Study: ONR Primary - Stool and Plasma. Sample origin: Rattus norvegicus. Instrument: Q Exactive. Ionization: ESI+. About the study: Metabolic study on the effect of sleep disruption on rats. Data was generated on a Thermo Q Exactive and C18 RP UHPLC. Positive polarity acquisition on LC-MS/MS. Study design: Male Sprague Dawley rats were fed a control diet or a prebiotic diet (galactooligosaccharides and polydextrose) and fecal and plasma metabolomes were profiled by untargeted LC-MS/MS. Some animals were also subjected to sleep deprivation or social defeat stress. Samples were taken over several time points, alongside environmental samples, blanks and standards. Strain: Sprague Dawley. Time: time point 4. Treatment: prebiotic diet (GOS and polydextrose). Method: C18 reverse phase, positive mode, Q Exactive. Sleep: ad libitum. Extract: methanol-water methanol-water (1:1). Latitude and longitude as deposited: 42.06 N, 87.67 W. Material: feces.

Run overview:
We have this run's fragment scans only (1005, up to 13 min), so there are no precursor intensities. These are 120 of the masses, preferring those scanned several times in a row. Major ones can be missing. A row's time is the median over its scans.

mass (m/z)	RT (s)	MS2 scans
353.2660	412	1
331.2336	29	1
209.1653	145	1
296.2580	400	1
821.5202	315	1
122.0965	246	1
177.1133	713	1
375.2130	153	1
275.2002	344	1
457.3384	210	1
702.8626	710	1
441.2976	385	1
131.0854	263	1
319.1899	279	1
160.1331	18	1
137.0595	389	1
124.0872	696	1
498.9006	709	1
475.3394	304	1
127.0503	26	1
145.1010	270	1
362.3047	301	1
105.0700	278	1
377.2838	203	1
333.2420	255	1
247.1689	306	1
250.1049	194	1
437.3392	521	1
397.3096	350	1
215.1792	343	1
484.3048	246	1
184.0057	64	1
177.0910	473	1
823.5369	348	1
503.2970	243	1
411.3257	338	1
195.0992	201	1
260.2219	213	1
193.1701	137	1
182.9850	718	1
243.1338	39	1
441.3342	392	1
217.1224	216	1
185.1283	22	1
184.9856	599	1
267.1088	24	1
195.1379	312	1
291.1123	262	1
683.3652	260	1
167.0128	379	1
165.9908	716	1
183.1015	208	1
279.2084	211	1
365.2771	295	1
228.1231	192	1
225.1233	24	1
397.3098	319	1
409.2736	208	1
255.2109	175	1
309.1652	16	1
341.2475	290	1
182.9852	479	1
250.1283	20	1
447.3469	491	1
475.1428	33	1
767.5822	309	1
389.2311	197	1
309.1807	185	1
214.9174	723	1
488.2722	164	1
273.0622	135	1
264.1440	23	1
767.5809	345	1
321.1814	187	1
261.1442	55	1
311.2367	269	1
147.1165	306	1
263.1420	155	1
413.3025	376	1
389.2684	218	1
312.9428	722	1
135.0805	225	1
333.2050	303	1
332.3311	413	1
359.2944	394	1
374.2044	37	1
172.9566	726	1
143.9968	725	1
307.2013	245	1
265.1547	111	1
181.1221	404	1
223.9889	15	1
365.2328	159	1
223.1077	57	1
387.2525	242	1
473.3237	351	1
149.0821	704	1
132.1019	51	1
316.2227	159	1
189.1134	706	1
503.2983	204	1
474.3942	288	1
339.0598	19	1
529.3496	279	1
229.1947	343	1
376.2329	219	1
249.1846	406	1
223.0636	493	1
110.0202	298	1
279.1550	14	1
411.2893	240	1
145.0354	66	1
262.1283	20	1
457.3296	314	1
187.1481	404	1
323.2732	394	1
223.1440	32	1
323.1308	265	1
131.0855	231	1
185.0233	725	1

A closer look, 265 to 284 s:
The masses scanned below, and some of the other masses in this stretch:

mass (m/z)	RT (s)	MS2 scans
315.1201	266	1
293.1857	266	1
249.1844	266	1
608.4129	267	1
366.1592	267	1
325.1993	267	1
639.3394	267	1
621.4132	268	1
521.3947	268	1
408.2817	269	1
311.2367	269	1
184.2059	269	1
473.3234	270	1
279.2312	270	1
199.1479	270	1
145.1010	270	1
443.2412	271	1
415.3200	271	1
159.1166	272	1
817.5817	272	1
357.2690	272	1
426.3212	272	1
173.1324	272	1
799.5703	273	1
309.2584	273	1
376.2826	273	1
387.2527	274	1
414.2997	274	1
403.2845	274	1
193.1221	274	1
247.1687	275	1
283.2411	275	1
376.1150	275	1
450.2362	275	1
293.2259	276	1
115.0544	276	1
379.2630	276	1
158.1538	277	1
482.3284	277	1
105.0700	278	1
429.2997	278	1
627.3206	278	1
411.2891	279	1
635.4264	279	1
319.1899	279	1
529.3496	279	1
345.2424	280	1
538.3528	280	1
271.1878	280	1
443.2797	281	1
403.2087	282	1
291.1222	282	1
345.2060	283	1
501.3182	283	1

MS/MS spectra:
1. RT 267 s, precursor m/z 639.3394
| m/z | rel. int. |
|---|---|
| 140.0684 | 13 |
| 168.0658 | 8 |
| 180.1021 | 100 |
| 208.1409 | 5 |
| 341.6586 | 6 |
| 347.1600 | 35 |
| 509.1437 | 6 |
Ion C34H47N4O8+, likely [M+H]+ of C34H46N4O8; structure open. This scan alone may not settle the call. Confidence 0.72.
Peak formulas, by exact mass: 168.0658 = C8H10NO3+ | 180.1021 = C10H14NO2+ | 347.1600 = C18H23N2O5+

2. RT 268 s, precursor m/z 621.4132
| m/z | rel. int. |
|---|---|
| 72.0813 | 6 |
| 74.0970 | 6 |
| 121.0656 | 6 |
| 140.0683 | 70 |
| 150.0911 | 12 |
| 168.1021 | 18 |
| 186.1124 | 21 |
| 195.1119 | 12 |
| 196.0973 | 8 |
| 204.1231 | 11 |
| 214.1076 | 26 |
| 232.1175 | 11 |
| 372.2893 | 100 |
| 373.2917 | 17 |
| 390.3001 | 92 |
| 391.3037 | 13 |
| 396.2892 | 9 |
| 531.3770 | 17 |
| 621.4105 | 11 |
Small ions: 121.0656 C8H9O+, 74.0970 C4H12N+, 72.0813 C4H10N+. No formula scored well. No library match.

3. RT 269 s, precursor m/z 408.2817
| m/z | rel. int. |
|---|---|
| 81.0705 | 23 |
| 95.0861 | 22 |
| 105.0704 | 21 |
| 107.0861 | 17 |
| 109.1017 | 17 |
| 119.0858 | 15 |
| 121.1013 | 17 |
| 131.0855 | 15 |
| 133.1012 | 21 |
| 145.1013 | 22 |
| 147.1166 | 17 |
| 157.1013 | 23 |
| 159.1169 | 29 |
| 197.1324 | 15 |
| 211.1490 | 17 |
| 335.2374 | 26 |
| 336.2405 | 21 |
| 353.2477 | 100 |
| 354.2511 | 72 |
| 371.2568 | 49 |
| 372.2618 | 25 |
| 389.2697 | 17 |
Ion C24H39O5+, likely [M+H]+ of C24H38O5; structure open. Confidence 0.79. Class: Steroids and steroid derivatives. The selected precursor is its M+1 isotope peak.

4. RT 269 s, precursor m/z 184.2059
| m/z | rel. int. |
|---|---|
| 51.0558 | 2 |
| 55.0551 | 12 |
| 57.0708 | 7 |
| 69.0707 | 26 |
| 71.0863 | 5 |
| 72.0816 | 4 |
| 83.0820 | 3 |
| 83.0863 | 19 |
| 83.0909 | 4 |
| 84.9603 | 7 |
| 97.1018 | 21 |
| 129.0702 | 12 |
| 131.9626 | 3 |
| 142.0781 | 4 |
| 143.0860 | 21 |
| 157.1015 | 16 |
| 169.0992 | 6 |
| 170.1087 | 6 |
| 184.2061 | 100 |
Ion C12H26N+, likely [M+H]+ of C12H25N; structure open. Confidence 0.81.
Peak formulas, by exact mass: 55.0551 = C4H7+ | 57.0708 = C4H9+ | 69.0707 = C5H9+ | 71.0863 = C5H11+ | 72.0816 = C4H10N+ | 83.0863 = C6H11+ | 97.1018 = C7H13+ | 184.2061 = precursor

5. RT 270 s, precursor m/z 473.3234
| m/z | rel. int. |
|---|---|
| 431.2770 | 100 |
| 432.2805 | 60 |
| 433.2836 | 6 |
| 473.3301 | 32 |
Ion formula probably C27H46NaO5+. Confidence 0.54.
Peak formulas, by exact mass: 431.2770 = C24H40NaO5+ | 473.3301 = precursor

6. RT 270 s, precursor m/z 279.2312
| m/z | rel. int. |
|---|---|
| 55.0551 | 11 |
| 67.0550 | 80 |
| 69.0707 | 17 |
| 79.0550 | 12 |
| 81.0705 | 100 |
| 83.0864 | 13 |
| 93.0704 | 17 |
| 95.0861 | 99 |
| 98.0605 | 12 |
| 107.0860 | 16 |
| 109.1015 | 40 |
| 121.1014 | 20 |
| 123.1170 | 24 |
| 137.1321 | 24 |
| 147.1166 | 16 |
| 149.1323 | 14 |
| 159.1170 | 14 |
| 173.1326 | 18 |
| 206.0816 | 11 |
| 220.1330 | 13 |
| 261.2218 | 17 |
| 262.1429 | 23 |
Losses from the precursor: H2O to 261.2218. Small ions: 149.1323 C11H17+, 147.1166 C11H15+, 123.1170 C9H15+, 121.1014 C9H13+, 109.1015 C8H13+, 107.0860 C8H11+, 95.0861 C7H11+, 93.0704 C7H9+, 81.0705 C6H9+, 79.0550 C6H7+. No formula scored well. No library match.

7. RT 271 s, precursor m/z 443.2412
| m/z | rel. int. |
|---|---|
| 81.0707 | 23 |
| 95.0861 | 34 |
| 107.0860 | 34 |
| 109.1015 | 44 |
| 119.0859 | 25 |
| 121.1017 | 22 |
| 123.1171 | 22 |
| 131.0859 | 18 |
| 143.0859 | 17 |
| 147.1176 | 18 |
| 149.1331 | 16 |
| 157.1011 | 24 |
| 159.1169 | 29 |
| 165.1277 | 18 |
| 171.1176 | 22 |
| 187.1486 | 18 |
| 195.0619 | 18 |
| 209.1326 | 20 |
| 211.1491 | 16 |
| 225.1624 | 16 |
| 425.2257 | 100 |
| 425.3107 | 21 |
Small ions: 171.1176 C13H15+, 165.1277 C11H17O+, 159.1169 C12H15+, 157.1011 C12H13+, 149.1331 C11H17+, 147.1176 C11H15+, 143.0859 C11H11+, 131.0859 C10H11+, 123.1171 C9H15+, 121.1017 C9H13+, 119.0859 C9H11+, 109.1015 C8H13+, 107.0860 C8H11+, 95.0861 C7H11+. No formula scored well. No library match.

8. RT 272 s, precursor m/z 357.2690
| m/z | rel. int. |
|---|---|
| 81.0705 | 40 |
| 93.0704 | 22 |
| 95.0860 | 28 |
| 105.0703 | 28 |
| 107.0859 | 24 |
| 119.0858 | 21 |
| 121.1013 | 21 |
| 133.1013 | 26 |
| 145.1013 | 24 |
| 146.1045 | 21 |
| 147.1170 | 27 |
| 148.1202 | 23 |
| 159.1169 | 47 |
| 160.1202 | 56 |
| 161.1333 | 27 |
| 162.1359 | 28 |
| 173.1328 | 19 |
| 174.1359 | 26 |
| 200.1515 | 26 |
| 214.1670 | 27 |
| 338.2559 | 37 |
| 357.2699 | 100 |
Small ions: 147.1170 C11H15+, 145.1013 C11H13+, 133.1013 C10H13+, 121.1013 C9H13+, 119.0858 C9H11+, 107.0859 C8H11+, 105.0703 C8H9+, 95.0860 C7H11+, 93.0704 C7H9+, 81.0705 C6H9+. No formula scored well. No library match.

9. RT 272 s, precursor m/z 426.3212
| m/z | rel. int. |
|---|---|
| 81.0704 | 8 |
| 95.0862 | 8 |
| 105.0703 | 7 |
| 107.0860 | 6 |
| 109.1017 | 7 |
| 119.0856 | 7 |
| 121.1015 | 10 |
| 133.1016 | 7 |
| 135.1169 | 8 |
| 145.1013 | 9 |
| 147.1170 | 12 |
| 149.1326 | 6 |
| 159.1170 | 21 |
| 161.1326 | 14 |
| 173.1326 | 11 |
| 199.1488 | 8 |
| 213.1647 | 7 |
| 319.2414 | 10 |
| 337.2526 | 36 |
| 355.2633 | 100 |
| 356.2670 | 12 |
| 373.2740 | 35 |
Likely Muricholic acid, CC(CCC(=O)O)C1CCC2C3C(O)C(O)C4CC(O)CCC4(C)C3CCC12C (C24H40O5, [M+NH4]+). Confidence 0.73.
Peak formulas, by exact mass: 81.0704 = C6H9+ | 95.0862 = C7H11+ | 105.0703 = C8H9+ | 107.0860 = C8H11+ | 109.1017 = C8H13+ | 119.0856 = C9H11+ | 121.1015 = C9H13+ | 133.1016 = C10H13+ | 135.1169 = C10H15+ | 145.1013 = C11H13+ | 147.1170 = C11H15+ | 149.1326 = C11H17+ | 159.1170 = C12H15+ | 161.1326 = C12H17+ | 173.1326 = C13H17+ | 199.1488 = C15H19+ | 213.1647 = C16H21+ | 337.2526 = C24H33O+ | 355.2633 = C24H35O2+ | 373.2740 = C24H37O3+
Chance of each structure for C24H40O5 [M+NH4]+: Muricholic acid, CC(CCC(=O)O)C1CCC2C3C(O)C(O)C4CC(O)CCC4(C)C3CCC12C, p=73% | CC(CCC(=O)O)C1CCC2C3C(O)CC4CC(O)CCC4(C)C3C(O)CC12C, p=5% | something else, p=22%

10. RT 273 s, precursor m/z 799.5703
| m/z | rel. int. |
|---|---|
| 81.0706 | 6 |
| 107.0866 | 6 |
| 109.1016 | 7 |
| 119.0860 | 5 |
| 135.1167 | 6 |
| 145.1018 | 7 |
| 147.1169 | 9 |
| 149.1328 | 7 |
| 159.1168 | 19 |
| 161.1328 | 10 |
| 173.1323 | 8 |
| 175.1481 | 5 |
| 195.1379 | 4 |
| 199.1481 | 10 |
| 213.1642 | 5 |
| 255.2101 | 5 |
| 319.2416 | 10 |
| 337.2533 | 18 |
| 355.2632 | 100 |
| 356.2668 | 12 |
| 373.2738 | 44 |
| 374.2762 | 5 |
Small ions: 173.1323 C13H17+, 161.1328 C12H17+, 159.1168 C12H15+, 149.1328 C11H17+, 147.1169 C11H15+, 145.1018 C11H13+, 135.1167 C10H15+, 119.0860 C9H11+, 109.1016 C8H13+, 81.0706 C6H9+. No formula scored well. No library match.

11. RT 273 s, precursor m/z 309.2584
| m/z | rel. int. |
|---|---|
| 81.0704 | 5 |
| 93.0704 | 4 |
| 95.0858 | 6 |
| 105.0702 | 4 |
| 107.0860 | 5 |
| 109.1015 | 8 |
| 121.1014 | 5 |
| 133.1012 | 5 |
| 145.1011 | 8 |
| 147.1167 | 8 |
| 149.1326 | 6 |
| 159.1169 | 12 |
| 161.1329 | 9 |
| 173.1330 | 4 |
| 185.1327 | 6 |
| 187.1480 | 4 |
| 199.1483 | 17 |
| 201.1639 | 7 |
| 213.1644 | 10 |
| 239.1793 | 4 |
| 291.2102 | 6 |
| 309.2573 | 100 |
Formula candidates: C23H33+ 0.57. Assuming C23H33+: assigned ions: 239.1793 C18H23+, 213.1644 C16H21+, 201.1639 C15H21+, 199.1483 C15H19+, 187.1480 C14H19+, 185.1327 C14H17+, 173.1330 C13H17+, 161.1329 C12H17+, 159.1169 C12H15+, 149.1326 C11H17+, 147.1167 C11H15+, 145.1011 C11H13+, 133.1012 C10H13+, 121.1014 C9H13+, 109.1015 C8H13+, 107.0860 C8H11+, 105.0702 C8H9+, 95.0858 C7H11+, 93.0704 C7H9+, 81.0704 C6H9+. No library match.

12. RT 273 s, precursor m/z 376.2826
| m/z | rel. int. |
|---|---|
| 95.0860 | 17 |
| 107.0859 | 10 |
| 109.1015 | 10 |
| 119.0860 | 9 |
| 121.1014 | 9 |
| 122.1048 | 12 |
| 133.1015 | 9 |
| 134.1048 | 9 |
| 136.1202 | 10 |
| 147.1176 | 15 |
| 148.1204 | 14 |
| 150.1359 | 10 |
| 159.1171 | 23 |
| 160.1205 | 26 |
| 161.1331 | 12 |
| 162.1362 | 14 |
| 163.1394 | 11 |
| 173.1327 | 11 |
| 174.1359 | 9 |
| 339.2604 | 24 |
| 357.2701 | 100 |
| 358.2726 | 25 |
Ion formula probably C23H38NO3+. Some main peaks are unassigned, so the spectrum may be mixed.

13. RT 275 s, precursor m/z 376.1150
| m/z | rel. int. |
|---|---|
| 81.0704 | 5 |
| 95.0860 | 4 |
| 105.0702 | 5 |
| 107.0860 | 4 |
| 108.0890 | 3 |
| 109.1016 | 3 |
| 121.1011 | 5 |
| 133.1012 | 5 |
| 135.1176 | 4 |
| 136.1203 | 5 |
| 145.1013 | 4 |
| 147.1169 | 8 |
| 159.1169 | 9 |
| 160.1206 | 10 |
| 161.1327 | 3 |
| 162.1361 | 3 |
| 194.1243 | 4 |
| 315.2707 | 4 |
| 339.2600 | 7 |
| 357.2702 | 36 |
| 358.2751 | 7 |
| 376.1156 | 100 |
Composition C20H19NNaO5+; not identified further. This ion alone may not settle the call.

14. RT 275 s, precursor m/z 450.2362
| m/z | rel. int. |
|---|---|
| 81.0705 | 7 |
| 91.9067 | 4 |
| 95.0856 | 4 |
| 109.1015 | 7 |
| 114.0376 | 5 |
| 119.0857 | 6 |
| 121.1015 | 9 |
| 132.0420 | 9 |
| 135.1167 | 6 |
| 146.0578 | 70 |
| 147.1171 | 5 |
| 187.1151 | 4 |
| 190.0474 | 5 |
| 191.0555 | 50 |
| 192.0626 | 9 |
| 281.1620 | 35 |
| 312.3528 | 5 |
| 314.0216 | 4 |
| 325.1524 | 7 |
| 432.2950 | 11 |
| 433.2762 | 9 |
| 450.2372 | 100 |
Small ions: 147.1171 C11H15+, 135.1167 C10H15+, 121.1015 C9H13+, 119.0857 C9H11+, 109.1015 C8H13+, 95.0856 C7H11+, 81.0705 C6H9+. No formula scored well. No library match.

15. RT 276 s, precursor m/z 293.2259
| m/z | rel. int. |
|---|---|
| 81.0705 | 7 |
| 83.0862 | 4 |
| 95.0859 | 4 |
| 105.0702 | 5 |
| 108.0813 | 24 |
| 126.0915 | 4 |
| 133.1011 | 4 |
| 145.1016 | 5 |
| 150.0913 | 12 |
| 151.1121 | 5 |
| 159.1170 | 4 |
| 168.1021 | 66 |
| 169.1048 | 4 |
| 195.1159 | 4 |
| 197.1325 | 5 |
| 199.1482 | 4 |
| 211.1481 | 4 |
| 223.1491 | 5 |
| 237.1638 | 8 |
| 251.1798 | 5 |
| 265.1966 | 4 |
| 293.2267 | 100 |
Composition C22H29+; not identified further. This ion alone may not settle the call. Some main peaks are unassigned, so the spectrum may be mixed.

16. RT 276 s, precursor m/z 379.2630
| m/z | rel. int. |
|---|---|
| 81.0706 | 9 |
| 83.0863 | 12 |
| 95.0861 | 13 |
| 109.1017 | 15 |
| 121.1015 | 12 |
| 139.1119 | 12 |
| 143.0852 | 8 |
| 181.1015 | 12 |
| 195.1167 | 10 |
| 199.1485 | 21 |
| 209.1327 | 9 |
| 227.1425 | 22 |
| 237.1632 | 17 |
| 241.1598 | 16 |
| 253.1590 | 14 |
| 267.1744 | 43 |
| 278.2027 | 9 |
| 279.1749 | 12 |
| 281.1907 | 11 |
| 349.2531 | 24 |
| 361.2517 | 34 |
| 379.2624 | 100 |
Losses from the precursor: CH2O to 349.2531. Small ions: 143.0852 C11H11+, 139.1119 C9H15O+, 121.1015 C9H13+, 109.1017 C8H13+, 95.0861 C7H11+, 83.0863 C6H11+, 81.0706 C6H9+. No formula scored well. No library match.

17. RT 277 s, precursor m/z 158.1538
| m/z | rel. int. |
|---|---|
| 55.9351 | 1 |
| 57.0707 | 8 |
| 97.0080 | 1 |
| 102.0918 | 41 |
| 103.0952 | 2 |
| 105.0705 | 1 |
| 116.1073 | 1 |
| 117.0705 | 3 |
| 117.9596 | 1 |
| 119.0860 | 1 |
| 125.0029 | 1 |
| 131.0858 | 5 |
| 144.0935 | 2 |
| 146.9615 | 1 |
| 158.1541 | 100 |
Ion C9H20NO+, likely [M+H]+ of C9H19NO; structure open. This scan alone may not settle the call. Confidence 0.79.
Peak formulas, by exact mass: 57.0707 = C4H9+ | 102.0918 = C5H12NO+ | 158.1541 = precursor

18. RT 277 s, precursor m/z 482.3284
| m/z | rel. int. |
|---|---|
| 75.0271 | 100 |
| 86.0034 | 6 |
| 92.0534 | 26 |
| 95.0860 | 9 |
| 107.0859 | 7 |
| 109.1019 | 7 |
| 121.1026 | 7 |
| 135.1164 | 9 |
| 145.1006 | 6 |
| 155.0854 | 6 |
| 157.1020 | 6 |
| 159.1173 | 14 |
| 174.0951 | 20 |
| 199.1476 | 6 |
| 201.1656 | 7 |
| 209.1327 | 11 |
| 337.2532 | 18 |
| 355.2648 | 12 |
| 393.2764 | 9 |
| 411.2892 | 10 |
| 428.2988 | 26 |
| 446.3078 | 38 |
Tentatively CSCCNC(=O)CCC(C)C1CCC2C3C(O)CC4CC(O)CCC4(C)C3CC(O)C12C or a related isomer (C27H47NO4S, [M+H]+). Confidence 0.52. Class: Steroids and steroid derivatives.
Peak formulas, by exact mass: 75.0271 = C3H7S+ | 92.0534 = C3H10NS+ | 95.0860 = C7H11+ | 107.0859 = C8H11+ | 109.1019 = C8H13+ | 135.1164 = C10H15+ | 145.1006 = C11H13+ | 155.0854 = C12H11+ | 157.1020 = C12H13+ | 159.1173 = C12H15+ | 174.0951 = C8H16NOS+ | 199.1476 = C15H19+ | 209.1327 = C16H17+ | 337.2532 = C24H33O+ | 355.2648 = C24H35O2+ | 428.2988 = C27H42NOS+
Chance of each structure for C27H47NO4S [M+H]+: CSCCNC(=O)CCC(C)C1CCC2C3C(O)CC4CC(O)CCC4(C)C3CC(O)C12C, p=35% | CSCCNC(=O)CCC(C)C1CCC2C3C(O)C(O)C4CC(O)CCC4(C)C3CCC12C, p=14% | CSCCNC(=O)CCC(C)C1C(O)CC2C3C(O)CC4CC(O)CCC4(C)C3CCC21C (in silico), p=3% | something else, p=48%

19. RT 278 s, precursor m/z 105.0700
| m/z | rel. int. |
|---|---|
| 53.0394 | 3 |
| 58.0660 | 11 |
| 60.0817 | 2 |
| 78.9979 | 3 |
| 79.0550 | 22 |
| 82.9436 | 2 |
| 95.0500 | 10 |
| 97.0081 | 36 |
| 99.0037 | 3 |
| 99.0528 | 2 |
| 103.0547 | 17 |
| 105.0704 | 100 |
Composition C8H9+; not identified further.

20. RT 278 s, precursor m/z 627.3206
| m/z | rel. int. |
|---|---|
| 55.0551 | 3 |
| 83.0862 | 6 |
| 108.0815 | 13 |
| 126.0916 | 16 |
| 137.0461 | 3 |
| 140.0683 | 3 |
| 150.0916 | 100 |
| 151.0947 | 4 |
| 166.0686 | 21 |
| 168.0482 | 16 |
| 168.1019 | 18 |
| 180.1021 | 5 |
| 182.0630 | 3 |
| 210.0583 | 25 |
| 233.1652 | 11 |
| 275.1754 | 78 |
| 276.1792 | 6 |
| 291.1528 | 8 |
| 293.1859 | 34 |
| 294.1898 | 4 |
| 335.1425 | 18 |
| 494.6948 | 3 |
Ion formula probably C33H47N4O6S+. Confidence 0.81.
Peak formulas, by exact mass: 83.0862 = C6H11+ | 108.0815 = C7H10N+ | 126.0916 = C7H12NO+ | 150.0916 = C9H12NO+ | 166.0686 = C9H12NS+ | 168.0482 = C8H10NOS+ | 168.1019 = C9H14NO2+ | 180.1021 = C10H14NO2+ | 210.0583 = C10H12NO2S+ | 233.1652 = C14H21N2O+ | 275.1754 = C16H23N2O2+ | 291.1528 = C16H23N2OS+ | 293.1859 = C16H25N2O3+

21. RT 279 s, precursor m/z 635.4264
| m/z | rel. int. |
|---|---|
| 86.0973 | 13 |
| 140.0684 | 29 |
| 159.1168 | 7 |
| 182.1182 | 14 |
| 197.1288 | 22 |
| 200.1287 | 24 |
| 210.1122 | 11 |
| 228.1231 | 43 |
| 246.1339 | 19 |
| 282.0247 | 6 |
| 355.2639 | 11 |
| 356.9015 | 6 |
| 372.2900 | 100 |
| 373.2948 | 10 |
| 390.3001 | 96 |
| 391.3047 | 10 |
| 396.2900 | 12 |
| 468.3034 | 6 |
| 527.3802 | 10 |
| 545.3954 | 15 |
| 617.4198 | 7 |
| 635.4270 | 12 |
Small ions: 159.1168 C12H15+. No formula scored well. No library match.

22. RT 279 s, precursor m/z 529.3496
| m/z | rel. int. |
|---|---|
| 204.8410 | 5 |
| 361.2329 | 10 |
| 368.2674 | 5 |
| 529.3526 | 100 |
Ion formula probably C30H50NaO6+. This scan alone may not settle the call.

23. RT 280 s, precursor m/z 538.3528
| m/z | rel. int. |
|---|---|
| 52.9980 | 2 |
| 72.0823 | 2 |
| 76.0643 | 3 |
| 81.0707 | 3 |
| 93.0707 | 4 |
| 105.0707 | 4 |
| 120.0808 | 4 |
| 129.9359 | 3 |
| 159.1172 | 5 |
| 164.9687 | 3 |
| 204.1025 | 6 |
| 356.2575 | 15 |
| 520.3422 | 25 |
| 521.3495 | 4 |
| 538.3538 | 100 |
Ion formula probably C33H48NO5+. This scan alone may not settle the call. Confidence 0.59.
Peak formulas, by exact mass: 81.0707 = C6H9+ | 93.0707 = C7H9+ | 105.0707 = C8H9+ | 120.0808 = C8H10N+ | 159.1172 = C12H15+ | 204.1025 = C12H14NO2+ | 520.3422 = C33H46NO4+ | 521.3495 = C33H47NO4+• | 538.3538 = precursor

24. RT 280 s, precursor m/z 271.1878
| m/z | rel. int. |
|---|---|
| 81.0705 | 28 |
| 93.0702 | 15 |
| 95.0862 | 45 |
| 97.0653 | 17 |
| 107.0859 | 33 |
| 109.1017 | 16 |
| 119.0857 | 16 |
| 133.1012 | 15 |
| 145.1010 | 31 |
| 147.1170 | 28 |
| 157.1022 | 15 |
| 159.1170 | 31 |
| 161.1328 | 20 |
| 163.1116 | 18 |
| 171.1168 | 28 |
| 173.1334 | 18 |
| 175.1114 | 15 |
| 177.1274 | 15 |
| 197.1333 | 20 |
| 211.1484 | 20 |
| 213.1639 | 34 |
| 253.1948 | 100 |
No formula scored well. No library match.

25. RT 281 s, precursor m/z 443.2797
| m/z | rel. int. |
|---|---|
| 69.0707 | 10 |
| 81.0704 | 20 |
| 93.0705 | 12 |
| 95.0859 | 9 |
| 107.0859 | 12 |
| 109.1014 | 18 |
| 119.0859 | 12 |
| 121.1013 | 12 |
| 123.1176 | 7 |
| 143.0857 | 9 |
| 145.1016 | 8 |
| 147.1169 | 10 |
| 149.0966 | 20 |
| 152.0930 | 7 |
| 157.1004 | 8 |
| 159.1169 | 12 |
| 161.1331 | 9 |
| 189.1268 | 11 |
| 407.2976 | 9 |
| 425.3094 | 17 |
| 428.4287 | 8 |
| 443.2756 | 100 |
Small ions: 161.1331 C12H17+, 159.1169 C12H15+, 152.0930 C6H10N5+, 149.0966 C10H13O+, 147.1169 C11H15+, 145.1016 C11H13+, 143.0857 C11H11+, 123.1176 C9H15+, 121.1013 C9H13+, 119.0859 C9H11+, 109.1014 C8H13+, 107.0859 C8H11+, 95.0859 C7H11+, 93.0705 C7H9+, 81.0704 C6H9+. Formula candidates: C27H39O5+ 0.45; C28H35N4O+ 0.08. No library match.

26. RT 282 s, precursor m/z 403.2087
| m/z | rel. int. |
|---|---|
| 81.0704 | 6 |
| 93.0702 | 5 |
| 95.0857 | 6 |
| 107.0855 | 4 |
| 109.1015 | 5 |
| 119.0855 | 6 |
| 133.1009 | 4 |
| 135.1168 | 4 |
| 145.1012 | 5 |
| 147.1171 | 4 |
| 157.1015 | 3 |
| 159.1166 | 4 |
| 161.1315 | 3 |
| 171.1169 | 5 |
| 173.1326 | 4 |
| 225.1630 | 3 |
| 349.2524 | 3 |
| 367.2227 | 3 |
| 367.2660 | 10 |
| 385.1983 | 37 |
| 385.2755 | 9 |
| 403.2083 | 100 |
Ion C21H32NaO6+, likely [M+Na]+ of C21H32O6; structure open. Confidence 0.73.
Peak formulas, by exact mass: 81.0704 = C6H9+ | 93.0702 = C7H9+ | 95.0857 = C7H11+ | 107.0855 = C8H11+ | 109.1015 = C8H13+ | 119.0855 = C9H11+ | 133.1009 = C10H13+ | 135.1168 = C10H15+ | 145.1012 = C11H13+ | 147.1171 = C11H15+ | 157.1015 = C12H13+ | 159.1166 = C12H15+ | 171.1169 = C13H15+ | 173.1326 = C13H17+ | 385.1983 = C21H30NaO5+ | 403.2083 = precursor

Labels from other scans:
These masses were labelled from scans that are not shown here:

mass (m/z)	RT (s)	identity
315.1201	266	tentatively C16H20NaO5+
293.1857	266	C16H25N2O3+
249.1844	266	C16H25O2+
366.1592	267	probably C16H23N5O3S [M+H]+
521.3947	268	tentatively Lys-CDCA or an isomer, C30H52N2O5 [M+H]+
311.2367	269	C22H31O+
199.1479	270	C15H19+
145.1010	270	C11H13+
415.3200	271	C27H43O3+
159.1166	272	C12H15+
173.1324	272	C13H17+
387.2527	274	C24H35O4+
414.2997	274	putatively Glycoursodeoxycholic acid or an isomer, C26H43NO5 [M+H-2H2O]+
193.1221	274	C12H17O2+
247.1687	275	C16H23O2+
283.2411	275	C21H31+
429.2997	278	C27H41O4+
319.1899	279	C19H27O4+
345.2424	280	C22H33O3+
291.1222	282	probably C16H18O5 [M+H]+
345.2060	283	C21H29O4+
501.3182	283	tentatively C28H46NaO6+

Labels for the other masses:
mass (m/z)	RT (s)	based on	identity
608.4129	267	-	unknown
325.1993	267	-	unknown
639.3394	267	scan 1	probably C34H46N4O8 [M+H]+
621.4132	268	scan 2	unknown
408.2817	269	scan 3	perhaps an isotope peak of C24H39O5+
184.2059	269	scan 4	probably C12H25N [M+H]+
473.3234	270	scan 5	tentatively C27H46NaO5+
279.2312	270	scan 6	unknown
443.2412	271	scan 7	unknown
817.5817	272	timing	probably [2M+H]+ of the molecule that gives 426.3212 (likely Muricholic acid)
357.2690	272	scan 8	unknown
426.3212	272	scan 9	likely Muricholic acid, C24H40O5 [M+NH4]+
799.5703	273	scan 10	unknown
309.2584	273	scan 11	unknown
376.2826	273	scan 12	tentatively C23H38NO3+ (the spectrum may be mixed)
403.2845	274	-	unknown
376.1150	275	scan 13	probably C20H19NNaO5+
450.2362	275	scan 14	unknown
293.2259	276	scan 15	probably C22H29+ (the spectrum may be mixed)
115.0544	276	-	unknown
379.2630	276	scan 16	unknown
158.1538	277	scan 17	probably C9H19NO [M+H]+
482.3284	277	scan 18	tentatively CSCCNC(=O)CCC(C)C1CCC2C3C(O)CC4CC(O)CCC4(C)C3CC(O)C12C or an isomer, C27H47NO4S [M+H]+
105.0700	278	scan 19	probably C8H9+
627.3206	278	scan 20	tentatively C33H47N4O6S+
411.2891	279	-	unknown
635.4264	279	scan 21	unknown
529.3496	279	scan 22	tentatively C30H50NaO6+
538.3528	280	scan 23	tentatively C33H48NO5+
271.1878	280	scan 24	unknown
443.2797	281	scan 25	unknown
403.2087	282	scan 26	probably C21H32O6 [M+Na]+

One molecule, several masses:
- At 272 s, 2 masses probably come from one molecule, likely Muricholic acid (C24H40O5): 426.3212 [M+NH4]+ and 817.5817 [2M+H]+.